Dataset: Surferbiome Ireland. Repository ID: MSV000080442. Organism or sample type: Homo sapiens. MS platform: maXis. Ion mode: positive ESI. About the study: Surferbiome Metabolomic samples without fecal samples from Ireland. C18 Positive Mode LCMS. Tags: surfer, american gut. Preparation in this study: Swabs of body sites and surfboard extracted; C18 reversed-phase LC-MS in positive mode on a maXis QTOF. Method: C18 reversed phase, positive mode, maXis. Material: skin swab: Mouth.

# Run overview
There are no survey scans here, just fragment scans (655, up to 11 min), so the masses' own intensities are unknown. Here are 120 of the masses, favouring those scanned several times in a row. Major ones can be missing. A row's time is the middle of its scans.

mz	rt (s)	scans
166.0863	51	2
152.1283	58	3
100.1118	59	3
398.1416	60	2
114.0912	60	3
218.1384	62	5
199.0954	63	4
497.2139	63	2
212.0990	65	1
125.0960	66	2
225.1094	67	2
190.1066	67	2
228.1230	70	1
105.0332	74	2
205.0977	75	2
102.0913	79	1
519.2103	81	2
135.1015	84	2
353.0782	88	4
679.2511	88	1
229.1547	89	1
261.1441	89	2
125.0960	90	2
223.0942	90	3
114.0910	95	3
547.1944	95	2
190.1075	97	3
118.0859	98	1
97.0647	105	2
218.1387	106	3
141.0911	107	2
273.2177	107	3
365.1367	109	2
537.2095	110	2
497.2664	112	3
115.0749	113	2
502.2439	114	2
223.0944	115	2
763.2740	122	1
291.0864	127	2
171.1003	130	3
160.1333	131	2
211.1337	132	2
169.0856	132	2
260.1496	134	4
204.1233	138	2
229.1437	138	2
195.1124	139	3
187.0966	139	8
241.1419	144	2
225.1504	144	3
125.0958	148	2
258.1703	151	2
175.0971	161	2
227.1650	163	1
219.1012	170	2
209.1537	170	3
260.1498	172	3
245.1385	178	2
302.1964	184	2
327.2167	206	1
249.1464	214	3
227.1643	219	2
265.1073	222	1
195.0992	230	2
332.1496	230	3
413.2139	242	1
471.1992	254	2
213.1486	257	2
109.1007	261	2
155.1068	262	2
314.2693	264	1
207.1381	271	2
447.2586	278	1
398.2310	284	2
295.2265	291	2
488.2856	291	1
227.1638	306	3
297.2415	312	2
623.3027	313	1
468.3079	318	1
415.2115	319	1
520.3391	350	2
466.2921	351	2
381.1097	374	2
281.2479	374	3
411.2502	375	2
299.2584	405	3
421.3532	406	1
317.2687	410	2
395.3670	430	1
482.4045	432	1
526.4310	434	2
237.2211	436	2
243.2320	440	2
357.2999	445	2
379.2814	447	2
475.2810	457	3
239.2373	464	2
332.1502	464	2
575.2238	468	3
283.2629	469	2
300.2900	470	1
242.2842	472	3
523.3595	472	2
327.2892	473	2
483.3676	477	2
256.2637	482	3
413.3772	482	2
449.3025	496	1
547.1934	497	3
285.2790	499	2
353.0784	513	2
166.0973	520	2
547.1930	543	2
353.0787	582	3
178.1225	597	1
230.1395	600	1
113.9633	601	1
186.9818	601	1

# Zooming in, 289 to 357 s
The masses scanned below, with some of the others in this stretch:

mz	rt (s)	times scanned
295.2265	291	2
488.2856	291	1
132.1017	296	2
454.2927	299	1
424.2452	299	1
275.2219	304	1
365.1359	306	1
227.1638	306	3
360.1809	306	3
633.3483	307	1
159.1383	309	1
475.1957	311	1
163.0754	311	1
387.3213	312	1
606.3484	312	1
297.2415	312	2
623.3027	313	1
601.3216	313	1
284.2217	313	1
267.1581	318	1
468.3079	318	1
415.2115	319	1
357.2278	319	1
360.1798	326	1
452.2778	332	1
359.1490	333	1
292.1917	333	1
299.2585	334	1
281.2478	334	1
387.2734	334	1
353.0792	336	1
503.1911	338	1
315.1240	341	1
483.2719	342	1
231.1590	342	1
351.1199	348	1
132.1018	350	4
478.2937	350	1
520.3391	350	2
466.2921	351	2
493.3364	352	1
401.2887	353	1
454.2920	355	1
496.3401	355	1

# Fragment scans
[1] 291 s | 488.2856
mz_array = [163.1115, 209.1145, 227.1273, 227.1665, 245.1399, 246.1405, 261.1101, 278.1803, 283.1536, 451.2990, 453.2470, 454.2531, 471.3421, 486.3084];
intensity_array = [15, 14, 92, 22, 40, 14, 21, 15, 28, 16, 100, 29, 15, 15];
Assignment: Ion formula probably C24H42NO9+.
Peak assignments: m/z 453.2470 C24H37O8+ (H2O + NH3 lost); m/z 283.1536 C15H23O5+; m/z 245.1399 C12H21O5+; m/z 227.1665 C16H21N+•; m/z 227.1273 C12H19O4+; m/z 163.1115 C11H15O+

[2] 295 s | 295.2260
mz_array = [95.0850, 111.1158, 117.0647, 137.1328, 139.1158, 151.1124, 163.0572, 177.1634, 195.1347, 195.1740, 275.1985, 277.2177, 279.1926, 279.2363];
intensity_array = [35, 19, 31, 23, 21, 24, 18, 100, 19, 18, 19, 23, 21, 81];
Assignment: Ion formula probably C18H31O3+. Some main peaks are unassigned, so the spectrum may be mixed.

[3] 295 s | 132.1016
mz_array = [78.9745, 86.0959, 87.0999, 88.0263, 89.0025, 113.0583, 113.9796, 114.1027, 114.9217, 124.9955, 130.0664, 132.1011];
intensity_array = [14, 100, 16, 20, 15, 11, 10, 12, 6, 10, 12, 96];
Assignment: Ion C6H14NO2+, likely [M+H]+ of C6H13NO2; structure open.

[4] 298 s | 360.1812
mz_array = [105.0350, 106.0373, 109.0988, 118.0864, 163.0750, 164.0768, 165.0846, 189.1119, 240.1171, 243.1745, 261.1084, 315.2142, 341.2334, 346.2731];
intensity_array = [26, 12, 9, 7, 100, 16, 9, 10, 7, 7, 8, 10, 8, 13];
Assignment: Composition C20H26NO5+; not identified further.
Peak assignments: m/z 243.1745 C17H23O+ (C3H3NO4 lost); m/z 189.1119 C9H17O4+ (C11H9NO lost); m/z 163.0750 C10H11O2+ (C10H15NO3 lost); m/z 118.0864 C5H12NO2+

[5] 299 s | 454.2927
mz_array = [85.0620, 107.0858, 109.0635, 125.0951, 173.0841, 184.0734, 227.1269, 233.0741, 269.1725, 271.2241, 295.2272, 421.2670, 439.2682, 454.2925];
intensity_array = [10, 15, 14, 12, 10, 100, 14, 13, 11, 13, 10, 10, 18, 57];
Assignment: Low-mass fragments fit 107.0858 C8H11+. Formula: undetermined. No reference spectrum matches.

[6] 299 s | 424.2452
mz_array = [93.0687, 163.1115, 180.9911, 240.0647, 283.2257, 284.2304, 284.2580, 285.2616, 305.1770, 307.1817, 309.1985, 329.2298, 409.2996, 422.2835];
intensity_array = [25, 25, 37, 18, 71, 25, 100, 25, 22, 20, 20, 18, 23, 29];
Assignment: [M+H]+ of LPE 14:1, C19H38NO7P (rule-based lipid annotation).
Peak assignments: m/z 284.2580 C17H34NO2+ (C2H5O5P lost); m/z 283.2257 C17H31O3+ (C2H8NO4P lost); m/z 240.0647 C7H15NO6P+ (C12H24O lost); m/z 163.1115 C11H15O+

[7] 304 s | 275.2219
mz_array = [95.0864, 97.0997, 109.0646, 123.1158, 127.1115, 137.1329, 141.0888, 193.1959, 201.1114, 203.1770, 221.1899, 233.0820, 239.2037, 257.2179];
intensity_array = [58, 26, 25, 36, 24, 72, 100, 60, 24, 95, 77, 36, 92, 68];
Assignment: Ion formula probably C15H31O4+. Some main peaks are unassigned, so the spectrum may be mixed.

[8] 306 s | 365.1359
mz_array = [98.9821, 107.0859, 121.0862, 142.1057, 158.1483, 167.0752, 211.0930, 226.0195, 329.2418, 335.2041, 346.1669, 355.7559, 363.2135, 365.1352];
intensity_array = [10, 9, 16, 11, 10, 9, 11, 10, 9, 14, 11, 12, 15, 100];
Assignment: Ion formula probably C20H22NaO5+. A better scan would help confirm this.

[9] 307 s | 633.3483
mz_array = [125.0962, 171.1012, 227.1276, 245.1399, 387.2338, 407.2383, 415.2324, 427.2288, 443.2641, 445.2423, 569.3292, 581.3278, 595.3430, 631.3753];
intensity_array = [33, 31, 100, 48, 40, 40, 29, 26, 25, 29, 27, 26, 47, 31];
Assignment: Neutral losses: CH2O2 + H2O to 569.3292. Formula: undetermined. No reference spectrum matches.

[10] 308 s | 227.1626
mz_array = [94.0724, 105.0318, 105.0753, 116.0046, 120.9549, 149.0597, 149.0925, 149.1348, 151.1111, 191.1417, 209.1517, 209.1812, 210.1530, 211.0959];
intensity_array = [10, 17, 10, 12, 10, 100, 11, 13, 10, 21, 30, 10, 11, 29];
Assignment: Neutral losses: H2O to 209.1517, 2 H2O to 191.1417. Formula: undetermined. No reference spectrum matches.

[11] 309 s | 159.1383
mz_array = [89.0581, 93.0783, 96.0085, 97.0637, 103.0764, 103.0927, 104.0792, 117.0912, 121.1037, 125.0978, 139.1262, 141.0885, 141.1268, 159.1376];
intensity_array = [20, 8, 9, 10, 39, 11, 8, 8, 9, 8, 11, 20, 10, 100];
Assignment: Composition C9H19O2+; not identified further. A better scan would help confirm this.

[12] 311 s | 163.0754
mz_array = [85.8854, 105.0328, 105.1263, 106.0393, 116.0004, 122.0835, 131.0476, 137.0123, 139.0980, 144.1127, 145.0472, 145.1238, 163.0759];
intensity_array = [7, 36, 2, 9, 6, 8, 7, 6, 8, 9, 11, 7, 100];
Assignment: Ion formula probably C10H11O2+.

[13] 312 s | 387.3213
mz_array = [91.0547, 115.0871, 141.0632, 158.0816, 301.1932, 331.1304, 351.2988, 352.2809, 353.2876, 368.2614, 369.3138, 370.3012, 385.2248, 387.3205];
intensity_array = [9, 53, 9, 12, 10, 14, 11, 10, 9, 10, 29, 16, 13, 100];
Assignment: Neutral losses: 2 H2O to 351.2988. Low-mass fragments fit 158.0816 C7H12NO3+, 115.0871 C5H11N2O+, 91.0547 C7H7+. Formula: undetermined. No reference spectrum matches.

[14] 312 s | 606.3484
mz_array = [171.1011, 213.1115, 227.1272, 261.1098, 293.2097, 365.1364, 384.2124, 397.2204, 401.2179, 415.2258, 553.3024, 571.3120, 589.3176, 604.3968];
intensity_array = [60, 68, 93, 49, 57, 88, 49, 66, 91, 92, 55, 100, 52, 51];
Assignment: Composition C29H52NO12+; not identified further. Likely class: Glycerolipids. A better scan would help confirm this.
Peak assignments: m/z 571.3120 C29H47O11+ (H2O + NH3 lost); m/z 553.3024 C29H45O10+ (2 H2O + NH3 lost); m/z 401.2179 C20H33O8+; m/z 397.2204 C21H33O7+; m/z 384.2124 C20H32O7+•; m/z 293.2097 C18H29O3+; m/z 227.1272 C12H19O4+; m/z 213.1115 C11H17O4+; m/z 171.1011 C9H15O3+

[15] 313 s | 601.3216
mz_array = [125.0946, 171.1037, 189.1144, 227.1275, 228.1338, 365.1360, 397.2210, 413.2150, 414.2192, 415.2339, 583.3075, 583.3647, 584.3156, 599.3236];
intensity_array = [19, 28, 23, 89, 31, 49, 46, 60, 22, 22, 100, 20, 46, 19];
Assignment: Neutral losses: H2O to 583.3075. Formula: undetermined. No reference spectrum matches.

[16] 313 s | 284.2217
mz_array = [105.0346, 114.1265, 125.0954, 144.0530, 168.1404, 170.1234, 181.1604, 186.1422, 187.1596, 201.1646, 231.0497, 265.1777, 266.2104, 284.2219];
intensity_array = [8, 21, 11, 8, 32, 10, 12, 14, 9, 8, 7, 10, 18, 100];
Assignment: Neutral losses: H2O to 266.2104. Formula: undetermined. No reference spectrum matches.

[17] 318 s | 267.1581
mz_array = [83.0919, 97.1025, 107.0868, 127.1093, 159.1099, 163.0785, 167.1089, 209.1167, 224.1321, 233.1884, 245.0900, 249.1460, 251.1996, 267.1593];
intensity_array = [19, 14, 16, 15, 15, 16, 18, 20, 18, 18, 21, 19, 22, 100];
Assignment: Ion formula probably C15H23O4+. The call may need more than this one scan. Some main peaks are unassigned, so the spectrum may be mixed.

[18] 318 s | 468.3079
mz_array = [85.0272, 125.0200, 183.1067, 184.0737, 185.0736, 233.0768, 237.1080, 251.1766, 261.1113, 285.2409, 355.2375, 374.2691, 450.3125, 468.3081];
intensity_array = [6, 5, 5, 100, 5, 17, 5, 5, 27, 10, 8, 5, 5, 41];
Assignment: Ion formula probably C22H47NO7P+.
Peak assignments: m/z 468.3081 precursor; m/z 355.2375 C20H36O3P+; m/z 285.2409 C17H33O3+ (C5H14NO4P lost); m/z 261.1113 C8H22O7P+; m/z 251.1766 C12H28O3P+; m/z 184.0737 C5H15NO4P+

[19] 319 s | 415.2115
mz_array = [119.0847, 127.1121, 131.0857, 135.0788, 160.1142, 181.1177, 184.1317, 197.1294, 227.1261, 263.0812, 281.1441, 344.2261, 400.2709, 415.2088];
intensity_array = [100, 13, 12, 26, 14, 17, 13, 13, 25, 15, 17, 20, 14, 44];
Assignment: Ion formula probably C24H31O6+. A better scan would help confirm this. Some main peaks are unassigned, so the spectrum may be mixed.

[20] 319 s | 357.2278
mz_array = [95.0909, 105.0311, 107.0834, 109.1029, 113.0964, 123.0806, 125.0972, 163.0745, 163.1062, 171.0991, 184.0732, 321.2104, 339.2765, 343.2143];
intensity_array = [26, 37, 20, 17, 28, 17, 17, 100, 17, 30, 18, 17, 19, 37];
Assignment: Low-mass fragments fit 113.0964 C7H13O+. Formula: undetermined. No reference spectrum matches.

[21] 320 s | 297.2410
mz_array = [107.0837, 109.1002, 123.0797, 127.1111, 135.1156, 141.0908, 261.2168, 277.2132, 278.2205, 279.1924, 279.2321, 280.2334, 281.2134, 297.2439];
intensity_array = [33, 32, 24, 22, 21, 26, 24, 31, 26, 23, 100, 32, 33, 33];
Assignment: Composition C18H33O3+; not identified further. A better scan would help confirm this. Some main peaks are unassigned, so the spectrum may be mixed.

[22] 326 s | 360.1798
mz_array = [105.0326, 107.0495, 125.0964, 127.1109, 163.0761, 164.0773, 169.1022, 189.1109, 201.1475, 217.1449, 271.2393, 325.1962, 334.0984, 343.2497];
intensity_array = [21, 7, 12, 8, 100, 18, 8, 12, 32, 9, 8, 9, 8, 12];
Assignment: Composition C20H26NO5+; not identified further. A better scan would help confirm this.
Peak assignments: m/z 201.1475 C11H21O3+ (C9H5NO2 lost); m/z 189.1109 C9H17O4+ (C11H9NO lost); m/z 169.1022 C13H13+ (C7H13NO5 lost); m/z 163.0761 C10H11O2+ (C10H15NO3 lost); m/z 127.1109 C8H15O+; m/z 125.0964 C8H13O+; m/z 107.0495 C7H7O+; m/z 105.0326 C7H5O+

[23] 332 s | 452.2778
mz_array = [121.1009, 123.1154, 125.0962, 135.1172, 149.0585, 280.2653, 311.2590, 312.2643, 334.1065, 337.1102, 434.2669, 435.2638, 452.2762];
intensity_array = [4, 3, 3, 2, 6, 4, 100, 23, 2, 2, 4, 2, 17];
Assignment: LPE 16:1, C21H42NO7P, [M+H]+; lysophosphatidylethanolamine by its class-specific fragments.
Peak assignments: m/z 452.2762 precursor; m/z 434.2669 C21H41NO6P+ (H2O lost); m/z 311.2590 C19H35O3+ (C2H8NO4P lost); m/z 280.2653 C18H34NO+ (C3H9O6P lost); m/z 121.1009 C9H13+

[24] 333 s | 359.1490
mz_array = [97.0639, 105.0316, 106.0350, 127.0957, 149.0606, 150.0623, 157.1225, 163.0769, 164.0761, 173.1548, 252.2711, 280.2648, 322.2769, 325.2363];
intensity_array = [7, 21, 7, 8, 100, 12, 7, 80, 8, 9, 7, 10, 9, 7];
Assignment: Tentatively Triethylene glycol dibenzoate, O=C(OCCOCCOCCOC(=O)c1ccccc1)c1ccccc1 or a related isomer (C20H22O6, [M+H]+).

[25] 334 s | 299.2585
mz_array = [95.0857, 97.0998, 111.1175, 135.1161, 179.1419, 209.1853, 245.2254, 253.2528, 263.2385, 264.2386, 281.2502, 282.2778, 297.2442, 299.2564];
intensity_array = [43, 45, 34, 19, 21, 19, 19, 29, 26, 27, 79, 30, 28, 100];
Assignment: Composition C18H35O3+; not identified further.

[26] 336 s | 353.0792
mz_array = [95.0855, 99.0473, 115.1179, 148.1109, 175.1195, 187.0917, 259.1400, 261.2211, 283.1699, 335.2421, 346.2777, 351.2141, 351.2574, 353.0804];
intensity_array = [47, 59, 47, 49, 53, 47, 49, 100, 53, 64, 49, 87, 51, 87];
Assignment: Ion formula probably C18H18KO5+. This ion alone may not settle the call. Some main peaks are unassigned, so the spectrum may be mixed.

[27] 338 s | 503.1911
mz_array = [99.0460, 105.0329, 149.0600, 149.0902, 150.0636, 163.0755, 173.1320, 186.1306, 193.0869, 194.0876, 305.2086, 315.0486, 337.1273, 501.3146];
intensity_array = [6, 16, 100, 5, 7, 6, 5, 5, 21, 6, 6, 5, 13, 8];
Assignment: Ion formula probably C26H31O10+.
Peak assignments: m/z 337.1273 C17H21O7+ (C9H10O3 lost); m/z 315.0486 C16H11O7+ (C10H20O3 lost); m/z 193.0869 C11H13O3+; m/z 173.1320 C13H17+; m/z 163.0755 C10H11O2+; m/z 149.0600 C9H9O2+; m/z 105.0329 C7H5O+

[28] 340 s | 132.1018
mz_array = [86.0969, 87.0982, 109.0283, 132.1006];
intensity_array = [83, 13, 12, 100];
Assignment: Ion C6H14NO2+, likely [M+H]+ of C6H13NO2; structure open.
Ranked candidates for C6H13NO2 [M+H]+: Isoleucine, CCC(C)C(N)C(=O)O, p=0.26; Leucine, CC(C)CC(N)C(=O)O, p=0.04; something else, p=0.70
Peak assignments: m/z 132.1006 precursor; m/z 86.0969 C5H12N+ (CH2O2 lost)

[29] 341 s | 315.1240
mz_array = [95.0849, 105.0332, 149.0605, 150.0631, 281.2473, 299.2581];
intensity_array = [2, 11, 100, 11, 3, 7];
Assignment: [M+H]+ of C18H18O5; probably Diethylene glycol dibenzoate, O=C(OCCOCCOC(=O)c1ccccc1)c1ccccc1 or a near isomer.
Ranked candidates for C18H18O5 [M+H]+: Diethylene glycol dibenzoate, O=C(OCCOCCOC(=O)c1ccccc1)c1ccccc1, p=0.43; something else, p=0.57
Peak assignments: m/z 149.0605 C9H9O2+ (C9H10O3 lost); m/z 105.0332 C7H5O+

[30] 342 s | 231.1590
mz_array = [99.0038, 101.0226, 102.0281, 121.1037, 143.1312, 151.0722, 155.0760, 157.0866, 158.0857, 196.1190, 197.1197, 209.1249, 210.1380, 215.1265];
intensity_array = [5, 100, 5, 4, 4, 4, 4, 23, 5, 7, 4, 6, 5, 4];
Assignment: Tentatively Dibutyl succinate, CCCCOC(=O)CCC(=O)OCCCC or a related isomer (C12H22O4, [M+H]+). Likely class: Fatty Acyls. A better scan would help confirm this.
Ranked candidates for C12H22O4 [M+H]+: Dibutyl succinate, CCCCOC(=O)CCC(=O)OCCCC, p=0.31; 4-octoxy-4-oxobutanoic acid, CCCCCCCCOC(=O)CCC(=O)O, p=0.03; something else, p=0.66
Peak assignments: m/z 215.1265 C11H19O4+ (CH4 lost); m/z 157.0866 C8H13O3+ (C4H10O lost); m/z 101.0226 C4H5O3+ (C8H18O lost)

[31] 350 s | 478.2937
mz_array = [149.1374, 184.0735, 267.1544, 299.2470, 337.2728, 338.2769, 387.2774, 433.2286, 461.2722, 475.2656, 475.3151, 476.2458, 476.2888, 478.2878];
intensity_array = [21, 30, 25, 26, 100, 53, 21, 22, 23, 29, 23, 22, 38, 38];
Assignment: Ion formula probably C23H45NO7P+.

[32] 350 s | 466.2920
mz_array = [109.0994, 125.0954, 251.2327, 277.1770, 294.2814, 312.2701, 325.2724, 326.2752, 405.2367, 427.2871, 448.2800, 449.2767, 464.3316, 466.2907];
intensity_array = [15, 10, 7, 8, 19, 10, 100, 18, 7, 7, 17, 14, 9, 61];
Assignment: Fragments are those of a lysophosphatidylethanolamine. Mass fits LPE 17:1, C22H44NO7P, as [M+H]+.
Peak assignments: m/z 466.2907 precursor; m/z 448.2800 C22H43NO6P+ (H2O lost); m/z 325.2724 C20H37O3+ (C2H8NO4P lost); m/z 125.0954 C8H13O+

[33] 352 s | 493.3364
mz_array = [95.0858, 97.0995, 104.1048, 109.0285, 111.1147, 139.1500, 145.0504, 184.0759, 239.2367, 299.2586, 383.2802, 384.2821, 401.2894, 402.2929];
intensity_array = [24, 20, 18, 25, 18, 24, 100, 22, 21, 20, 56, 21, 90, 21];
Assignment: Low-mass fragments fit 95.0858 C7H11+. Formula: undetermined. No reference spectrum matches.

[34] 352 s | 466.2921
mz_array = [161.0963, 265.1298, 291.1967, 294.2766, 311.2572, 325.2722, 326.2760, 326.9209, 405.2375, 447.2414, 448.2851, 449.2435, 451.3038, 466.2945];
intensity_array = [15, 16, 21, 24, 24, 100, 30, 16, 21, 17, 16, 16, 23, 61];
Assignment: lysophosphatidylethanolamine; LPE 17:1; C22H44NO7P; [M+H]+.
Peak assignments: m/z 466.2945 precursor; m/z 448.2851 C22H43NO6P+ (H2O lost); m/z 405.2375 C20H38O6P+ (C2H7NO lost); m/z 325.2722 C20H37O3+ (C2H8NO4P lost); m/z 311.2572 C19H35O3+ (C3H10NO4P lost); m/z 161.0963 C11H13O+

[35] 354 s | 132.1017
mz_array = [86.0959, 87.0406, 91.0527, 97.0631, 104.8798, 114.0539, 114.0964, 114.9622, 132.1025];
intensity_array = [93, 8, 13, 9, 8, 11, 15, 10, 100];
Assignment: Ion C6H14NO2+, likely [M+H]+ of C6H13NO2; structure open.
Ranked candidates for C6H13NO2 [M+H]+: Leucine, CC(C)CC(N)C(=O)O, p=0.11; something else, p=0.89
Peak assignments: m/z 132.1025 precursor; m/z 86.0959 C5H12N+ (CH2O2 lost)

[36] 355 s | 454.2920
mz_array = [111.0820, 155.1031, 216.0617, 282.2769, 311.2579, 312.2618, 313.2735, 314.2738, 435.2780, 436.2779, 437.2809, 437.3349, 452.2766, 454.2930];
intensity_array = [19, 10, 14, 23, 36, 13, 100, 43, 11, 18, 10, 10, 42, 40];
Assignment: LPE 16:0, C21H44NO7P, [M+H]+; lysophosphatidylethanolamine by its class-specific fragments.
Peak assignments: m/z 454.2930 precursor; m/z 313.2735 C19H37O3+ (C2H8NO4P lost); m/z 311.2579 C19H35O3+

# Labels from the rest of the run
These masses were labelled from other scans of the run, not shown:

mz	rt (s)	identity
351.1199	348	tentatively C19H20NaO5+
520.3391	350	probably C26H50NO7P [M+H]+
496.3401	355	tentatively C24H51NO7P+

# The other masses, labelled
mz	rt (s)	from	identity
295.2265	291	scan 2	tentatively C18H31O3+ (the spectrum may be mixed)
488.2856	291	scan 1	tentatively C24H42NO9+
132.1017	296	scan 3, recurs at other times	probably C6H13NO2 [M+H]+ (perhaps background, or a peak's tail)
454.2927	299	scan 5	unknown
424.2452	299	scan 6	LPE 14:1, C19H38NO7P [M+H]+
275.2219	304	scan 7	tentatively C15H31O4+ (the spectrum may be mixed)
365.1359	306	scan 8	tentatively C20H22NaO5+
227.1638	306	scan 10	unknown
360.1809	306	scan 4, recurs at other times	C20H26NO5+ (perhaps background, or a peak's tail)
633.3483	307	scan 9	unknown
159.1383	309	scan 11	probably C9H19O2+
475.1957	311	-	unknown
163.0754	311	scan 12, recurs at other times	tentatively C10H11O2+ (perhaps background, or a peak's tail)
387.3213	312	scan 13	unknown
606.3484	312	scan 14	probably C29H52NO12+
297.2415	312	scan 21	probably C18H33O3+ (the spectrum may be mixed)
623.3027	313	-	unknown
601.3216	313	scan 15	unknown
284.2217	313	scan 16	unknown
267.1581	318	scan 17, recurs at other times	tentatively C15H23O4+ (the spectrum may be mixed) (perhaps background, or a peak's tail)
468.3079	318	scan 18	tentatively C22H47NO7P+
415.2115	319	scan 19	tentatively C24H31O6+ (the spectrum may be mixed)
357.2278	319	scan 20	unknown
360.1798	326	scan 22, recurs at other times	probably C20H26NO5+ (perhaps background, or a peak's tail)
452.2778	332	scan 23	LPE 16:1, C21H42NO7P [M+H]+
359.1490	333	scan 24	tentatively Triethylene glycol dibenzoate or an isomer, C20H22O6 [M+H]+, usually a lab contaminant
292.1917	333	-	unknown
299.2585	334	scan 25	probably C18H35O3+
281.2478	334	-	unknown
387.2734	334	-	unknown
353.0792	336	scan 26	tentatively C18H18KO5+ (the spectrum may be mixed)
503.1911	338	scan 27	tentatively C26H31O10+
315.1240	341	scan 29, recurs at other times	likely Diethylene glycol dibenzoate or an isomer, C18H18O5 [M+H]+, usually a lab contaminant (perhaps background, or a peak's tail)
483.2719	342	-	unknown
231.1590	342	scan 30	tentatively Dibutyl succinate or an isomer, C12H22O4 [M+H]+, usually a lab contaminant
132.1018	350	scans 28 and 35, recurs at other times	probably C6H13NO2 [M+H]+ (perhaps background, or a peak's tail)
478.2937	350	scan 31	tentatively C23H45NO7P+
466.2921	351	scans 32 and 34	LPE 17:1, C22H44NO7P [M+H]+
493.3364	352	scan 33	unknown
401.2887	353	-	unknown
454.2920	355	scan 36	LPE 16:0, C21H44NO7P [M+H]+